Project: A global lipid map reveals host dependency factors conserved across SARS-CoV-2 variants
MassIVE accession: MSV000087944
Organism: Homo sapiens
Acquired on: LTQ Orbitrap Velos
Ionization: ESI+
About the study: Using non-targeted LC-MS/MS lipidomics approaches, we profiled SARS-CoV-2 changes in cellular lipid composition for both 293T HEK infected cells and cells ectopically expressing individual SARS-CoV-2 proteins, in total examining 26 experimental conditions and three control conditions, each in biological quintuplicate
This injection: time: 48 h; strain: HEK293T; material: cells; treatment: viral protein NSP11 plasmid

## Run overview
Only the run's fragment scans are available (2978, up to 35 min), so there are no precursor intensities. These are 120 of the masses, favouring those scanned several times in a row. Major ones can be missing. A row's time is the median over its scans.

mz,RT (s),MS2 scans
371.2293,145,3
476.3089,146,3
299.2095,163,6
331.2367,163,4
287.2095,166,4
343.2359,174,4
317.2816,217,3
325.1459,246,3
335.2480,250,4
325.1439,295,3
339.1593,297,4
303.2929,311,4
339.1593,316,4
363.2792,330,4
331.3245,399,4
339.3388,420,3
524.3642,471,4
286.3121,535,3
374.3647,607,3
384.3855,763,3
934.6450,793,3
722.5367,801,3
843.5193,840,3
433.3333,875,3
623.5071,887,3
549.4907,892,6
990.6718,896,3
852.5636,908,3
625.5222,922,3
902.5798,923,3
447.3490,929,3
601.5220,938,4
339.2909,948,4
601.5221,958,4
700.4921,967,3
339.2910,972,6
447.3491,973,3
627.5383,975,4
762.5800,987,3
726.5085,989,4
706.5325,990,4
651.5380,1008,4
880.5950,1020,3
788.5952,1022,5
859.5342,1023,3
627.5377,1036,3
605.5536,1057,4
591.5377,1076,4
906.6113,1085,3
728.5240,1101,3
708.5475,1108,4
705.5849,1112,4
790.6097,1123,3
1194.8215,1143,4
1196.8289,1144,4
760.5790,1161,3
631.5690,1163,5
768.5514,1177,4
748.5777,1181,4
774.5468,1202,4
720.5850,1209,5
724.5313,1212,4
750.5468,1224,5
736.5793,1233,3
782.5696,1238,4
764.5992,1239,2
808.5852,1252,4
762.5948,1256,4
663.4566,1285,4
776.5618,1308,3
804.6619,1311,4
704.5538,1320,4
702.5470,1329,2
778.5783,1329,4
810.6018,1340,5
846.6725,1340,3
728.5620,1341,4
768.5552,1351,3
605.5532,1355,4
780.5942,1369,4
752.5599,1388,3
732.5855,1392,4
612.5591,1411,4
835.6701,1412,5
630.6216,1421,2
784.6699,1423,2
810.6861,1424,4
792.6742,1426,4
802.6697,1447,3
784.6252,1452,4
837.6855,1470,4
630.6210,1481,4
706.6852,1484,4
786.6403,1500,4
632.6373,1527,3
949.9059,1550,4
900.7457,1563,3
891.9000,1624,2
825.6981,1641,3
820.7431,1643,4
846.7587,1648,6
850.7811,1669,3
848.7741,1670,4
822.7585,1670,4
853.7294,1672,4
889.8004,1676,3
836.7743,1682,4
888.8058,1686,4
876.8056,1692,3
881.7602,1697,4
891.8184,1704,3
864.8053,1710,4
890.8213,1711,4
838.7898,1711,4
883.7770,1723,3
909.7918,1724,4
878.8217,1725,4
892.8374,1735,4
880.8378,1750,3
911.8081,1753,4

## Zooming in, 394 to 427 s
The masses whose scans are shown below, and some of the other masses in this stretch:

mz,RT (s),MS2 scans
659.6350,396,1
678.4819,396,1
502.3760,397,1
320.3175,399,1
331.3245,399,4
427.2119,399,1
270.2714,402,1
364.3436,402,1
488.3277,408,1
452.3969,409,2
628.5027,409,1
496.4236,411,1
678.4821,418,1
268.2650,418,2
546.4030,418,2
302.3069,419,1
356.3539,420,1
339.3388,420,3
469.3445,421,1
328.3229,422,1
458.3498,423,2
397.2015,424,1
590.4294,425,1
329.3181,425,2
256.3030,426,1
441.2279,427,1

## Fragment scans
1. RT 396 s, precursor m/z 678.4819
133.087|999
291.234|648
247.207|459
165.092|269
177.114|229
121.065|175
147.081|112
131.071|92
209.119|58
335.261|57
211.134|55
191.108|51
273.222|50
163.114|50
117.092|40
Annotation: [M+NH4]+ of C35H64O11; a weak lead is CCCCCCCCCc1ccc(OCCOCCOCCOCCOCCOCCOCCOCCOCCOCCO)cc1 or something close to it. Estimated probability 0.53. Class: Phenol ethers.
Ranked candidates for C35H64O11 [M+NH4]+:
  CCCCCCCCCc1ccc(OCCOCCOCCOCCOCCOCCOCCOCCOCCOCCO)cc1 (34%)
  CC(C)CC(C)CC(C)c1ccc(OCCOCCOCCOCCOCCOCCOCCOCCOCCOCCO)cc1 (6%)
  CCC(C)CCC(CC)c1ccc(OCCOCCOCCOCCOCCOCCOCCOCCOCCOCCO)cc1 (6%)
  CCCCCCC(C)(C)c1ccc(OCCOCCOCCOCCOCCOCCOCCOCCOCCOCCO)cc1 (4%)
  CC(C)CCCCCCc1ccc(OCCOCCOCCOCCOCCOCCOCCOCCOCCOCCO)cc1 (3%)
  other (47%)
Peak assignments:
  335.261 C21H35O3+
  291.234 C19H31O2+
  247.207 C17H27O+
  211.134 C12H19O3+
  209.119 C12H17O3+
  191.108 C12H15O2+
  177.114 C8H17O4+
  165.092 C10H13O2+
  147.081 C10H11O+
  133.087 C6H13O3+
  131.071 C6H11O3+
  121.065 C8H9O+
  117.092 C6H13O2+

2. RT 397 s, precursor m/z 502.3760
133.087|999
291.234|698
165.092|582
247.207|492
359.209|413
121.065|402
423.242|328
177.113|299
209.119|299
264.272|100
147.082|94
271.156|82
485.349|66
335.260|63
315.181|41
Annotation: [M+NH4]+ of C27H48O7; a weak lead is CCCCCCCCCc1ccc(OCCOCCOCCOCCOCCOCCO)cc1 or something close to it. Estimated probability 0.51. Class: Benzene and substituted derivatives.
Ranked candidates for C27H48O7 [M+NH4]+:
  CCCCCCCCCc1ccc(OCCOCCOCCOCCOCCOCCO)cc1 (37%)
  CCCCCCC(C)(C)c1ccc(OCCOCCOCCOCCOCCOCCO)cc1 (29%)
  CCC(C)CCC(CC)c1ccc(OCCOCCOCCOCCOCCOCCO)cc1 (4%)
  other (30%)
Peak assignments:
  485.349 C27H49O7+
  359.209 C18H31O7+
  315.181 C16H27O6+
  271.156 C14H23O5+
  247.207 C17H27O+
  209.119 C12H17O3+
  165.092 C10H13O2+
  147.082 C10H11O+
  121.065 C8H9O+

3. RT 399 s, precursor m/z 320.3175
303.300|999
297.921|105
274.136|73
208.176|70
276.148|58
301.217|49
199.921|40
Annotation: Best ion formula, uncertain: C18H42NO3+. This ion alone may not settle the call. Much of the strong signal is not assigned to this ion.

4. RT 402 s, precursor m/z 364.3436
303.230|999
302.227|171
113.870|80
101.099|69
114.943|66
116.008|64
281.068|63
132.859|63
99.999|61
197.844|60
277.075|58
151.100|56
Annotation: Best ion formula, uncertain: C20H46NO4+. This ion alone may not settle the call. Much of the strong signal is not assigned to this ion.

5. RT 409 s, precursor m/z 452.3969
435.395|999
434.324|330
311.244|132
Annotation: Ion formula C24H54NO6+; adduct and structure open. This scan alone may not settle the call.

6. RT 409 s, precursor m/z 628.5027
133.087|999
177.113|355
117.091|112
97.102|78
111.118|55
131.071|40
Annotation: Likely formula C32H66O10 ([M+NH4]+, ion C32H70NO10+). Estimated probability 0.75. Class: Organooxygen compounds.
Ranked candidates for C32H66O10 [M+NH4]+:
  CCCCCCCCCCCCCCOCCOCCOCCOCCOCCOCCOCCOCCOCCO (30%)
  other (70%)
Peak assignments:
  177.113 C8H17O4+
  133.087 C6H13O3+
  131.071 C6H11O3+
  117.091 C6H13O2+
  111.118 C8H15+
  97.102 C7H13+

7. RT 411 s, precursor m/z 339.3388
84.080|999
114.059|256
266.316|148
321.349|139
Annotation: Ion formula C21H43N2O+; adduct and structure open. This scan alone may not settle the call. Estimated probability 0.93.
Peak assignments:
  84.080 C5H10N+

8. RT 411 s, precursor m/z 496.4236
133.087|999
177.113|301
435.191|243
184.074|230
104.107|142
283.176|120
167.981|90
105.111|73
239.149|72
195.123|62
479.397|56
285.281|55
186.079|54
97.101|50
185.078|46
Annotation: Likely formula C26H54O7 ([M+NH4]+, ion C26H58NO7+). Estimated probability 0.89. Class: Organooxygen compounds.
Ranked candidates for C26H54O7 [M+NH4]+:
  3,6,9,12,15,18-Hexaoxadotriacontan-1-ol, CCCCCCCCCCCCCCOCCOCCOCCOCCOCCOCCO (24%)
  CCCCCCCCCCCCC(C)OCCOCCOCCOCCOCCOCCO (in silico) (7%)
  other (69%)
Peak assignments:
  479.397 C26H55O7+
  283.176 C12H27O7+
  195.123 C8H19O5+
  97.101 C7H13+

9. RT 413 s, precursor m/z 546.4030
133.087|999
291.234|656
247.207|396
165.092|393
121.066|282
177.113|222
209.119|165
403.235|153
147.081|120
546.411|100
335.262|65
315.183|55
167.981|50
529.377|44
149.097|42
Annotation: [M+NH4]+ of C29H52O8; a weak lead is CCCCCCCCCc1ccc(OCCOCCOCCOCCOCCOCCOCCO)cc1 or something close to it. Estimated probability 0.51.
Ranked candidates for C29H52O8 [M+NH4]+:
  CCCCCCCCCc1ccc(OCCOCCOCCOCCOCCOCCOCCO)cc1 (21%)
  CCCCCCC(C)(C)c1ccc(OCCOCCOCCOCCOCCOCCOCCO)cc1 (17%)
  other (62%)
Peak assignments:
  529.377 C29H53O8+
  403.235 C20H35O8+
  291.234 C19H31O2+
  247.207 C17H27O+
  209.119 C12H17O3+
  165.092 C10H13O2+
  149.097 C10H13O+
  147.081 C10H11O+
  121.066 C8H9O+

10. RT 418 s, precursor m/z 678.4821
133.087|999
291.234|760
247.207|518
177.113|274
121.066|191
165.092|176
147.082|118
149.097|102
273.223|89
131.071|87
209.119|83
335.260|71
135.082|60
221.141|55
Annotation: [M+NH4]+ of C35H64O11; a weak lead is CCCCCCCCCc1ccc(OCCOCCOCCOCCOCCOCCOCCOCCOCCOCCO)cc1 or something close to it. Estimated probability 0.52.
Ranked candidates for C35H64O11 [M+NH4]+:
  CCCCCCCCCc1ccc(OCCOCCOCCOCCOCCOCCOCCOCCOCCOCCO)cc1 (34%)
  CC(C)CC(C)CC(C)c1ccc(OCCOCCOCCOCCOCCOCCOCCOCCOCCOCCO)cc1 (6%)
  CCC(C)CCC(CC)c1ccc(OCCOCCOCCOCCOCCOCCOCCOCCOCCOCCO)cc1 (6%)
  CCCCCCC(C)(C)c1ccc(OCCOCCOCCOCCOCCOCCOCCOCCOCCOCCO)cc1 (4%)
  CC(C)CCCCCCc1ccc(OCCOCCOCCOCCOCCOCCOCCOCCOCCOCCO)cc1 (3%)
  other (47%)
Peak assignments:
  335.260 C21H35O3+
  291.234 C19H31O2+
  273.223 C19H29O+
  247.207 C17H27O+
  209.119 C12H17O3+
  177.113 C8H17O4+
  165.092 C10H13O2+
  149.097 C10H13O+
  147.082 C10H11O+
  135.082 C9H11O+
  133.087 C6H13O3+
  131.071 C6H11O3+
  121.066 C8H9O+

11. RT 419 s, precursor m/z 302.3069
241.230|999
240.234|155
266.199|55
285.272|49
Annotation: Ion formula C18H40NO2+; adduct and structure open. Much of the strong signal is not assigned to this ion.

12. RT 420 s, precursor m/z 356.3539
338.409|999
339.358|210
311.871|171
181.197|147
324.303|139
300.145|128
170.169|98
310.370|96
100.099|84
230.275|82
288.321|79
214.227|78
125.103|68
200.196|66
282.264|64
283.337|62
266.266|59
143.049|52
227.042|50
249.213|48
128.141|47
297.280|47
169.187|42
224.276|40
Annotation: Best ion formula, uncertain: C22H46NO2+. Much of the strong signal is not assigned to this ion.

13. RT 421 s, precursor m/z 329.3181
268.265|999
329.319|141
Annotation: Best ion formula, uncertain: C19H41N2O2+. Estimated probability 0.89.
Ranked candidates for C19H40N2O2 [M+H]+:
  N,N-dimethyl-3-(tetradecanoylamino)propan-1-amine oxide, CCCCCCCCCCCCCC(=O)NCCC[N+](C)(C)[O-] (28%)
  other (72%)
Peak assignments:
  329.319 C19H41N2O2+ (precursor)
  268.265 C17H34NO+

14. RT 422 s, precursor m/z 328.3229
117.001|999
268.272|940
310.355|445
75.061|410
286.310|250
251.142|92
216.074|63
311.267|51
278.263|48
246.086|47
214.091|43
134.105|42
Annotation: Ion formula C20H42NO2+; adduct and structure open. This scan alone may not settle the call. Much of the strong signal is not assigned to this ion.

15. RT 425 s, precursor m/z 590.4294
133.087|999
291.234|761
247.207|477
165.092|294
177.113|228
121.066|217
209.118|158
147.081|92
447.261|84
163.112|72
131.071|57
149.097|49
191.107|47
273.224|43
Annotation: [M+NH4]+ of C31H56O9; a weak lead is CCCCCCCCCc1ccc(OCCOCCOCCOCCOCCOCCOCCOCCO)cc1 or something close to it. Estimated probability 0.52.
Ranked candidates for C31H56O9 [M+NH4]+:
  CCCCCCCCCc1ccc(OCCOCCOCCOCCOCCOCCOCCOCCO)cc1 (29%)
  CCC(C)CCC(CC)c1ccc(OCCOCCOCCOCCOCCOCCOCCOCCO)cc1 (4%)
  CCCCCCC(C)(C)c1ccc(OCCOCCOCCOCCOCCOCCOCCOCCO)cc1 (4%)
  CCCCC(CCCC)c1ccc(OCCOCCOCCOCCOCCOCCOCCOCCO)cc1 (3%)
  other (60%)
Peak assignments:
  447.261 C22H39O9+
  291.234 C19H31O2+
  273.224 C19H29O+
  247.207 C17H27O+
  209.118 C12H17O3+
  165.092 C10H13O2+
  163.112 C11H15O+
  149.097 C10H13O+
  147.081 C10H11O+
  131.071 C6H11O3+
  121.066 C8H9O+

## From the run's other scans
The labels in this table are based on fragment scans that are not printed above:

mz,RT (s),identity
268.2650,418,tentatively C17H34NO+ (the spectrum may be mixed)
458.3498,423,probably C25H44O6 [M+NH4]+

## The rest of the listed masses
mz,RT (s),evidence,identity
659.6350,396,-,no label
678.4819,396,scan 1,"tentatively CCCCCCCCCc1ccc(OCCOCCOCCOCCOCCOCCOCCOCCOCCOCCO)cc1 or an isomer, C35H64O11 [M+NH4]+, usually a lab contaminant"
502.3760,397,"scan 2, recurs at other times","tentatively CCCCCCCCCc1ccc(OCCOCCOCCOCCOCCOCCO)cc1 or an isomer, C27H48O7 [M+NH4]+, usually a lab contaminant (perhaps background, or a peak's tail)"
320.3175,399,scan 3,tentatively C18H42NO3+ (the spectrum may be mixed)
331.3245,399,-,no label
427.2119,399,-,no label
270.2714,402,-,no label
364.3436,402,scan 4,tentatively C20H46NO4+ (the spectrum may be mixed)
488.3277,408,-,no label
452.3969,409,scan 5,probably C24H54NO6+
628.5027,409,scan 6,probably C32H66O10 [M+NH4]+
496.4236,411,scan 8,probably C26H54O7 [M+NH4]+
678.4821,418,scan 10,"tentatively CCCCCCCCCc1ccc(OCCOCCOCCOCCOCCOCCOCCOCCOCCOCCO)cc1 or an isomer, C35H64O11 [M+NH4]+, usually a lab contaminant"
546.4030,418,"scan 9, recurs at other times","tentatively CCCCCCCCCc1ccc(OCCOCCOCCOCCOCCOCCOCCO)cc1 or an isomer, C29H52O8 [M+NH4]+, usually a lab contaminant (perhaps background, or a peak's tail)"
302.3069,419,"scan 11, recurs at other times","probably C18H40NO2+ (the spectrum may be mixed) (perhaps background, or a peak's tail)"
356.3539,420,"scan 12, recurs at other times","tentatively C22H46NO2+ (the spectrum may be mixed) (perhaps background, or a peak's tail)"
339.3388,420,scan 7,probably C21H43N2O+
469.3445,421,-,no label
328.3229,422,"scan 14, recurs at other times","probably C20H42NO2+ (the spectrum may be mixed) (perhaps background, or a peak's tail)"
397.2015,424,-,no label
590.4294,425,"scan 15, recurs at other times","tentatively CCCCCCCCCc1ccc(OCCOCCOCCOCCOCCOCCOCCOCCO)cc1 or an isomer, C31H56O9 [M+NH4]+, usually a lab contaminant (perhaps background, or a peak's tail)"
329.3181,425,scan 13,tentatively C19H41N2O2+
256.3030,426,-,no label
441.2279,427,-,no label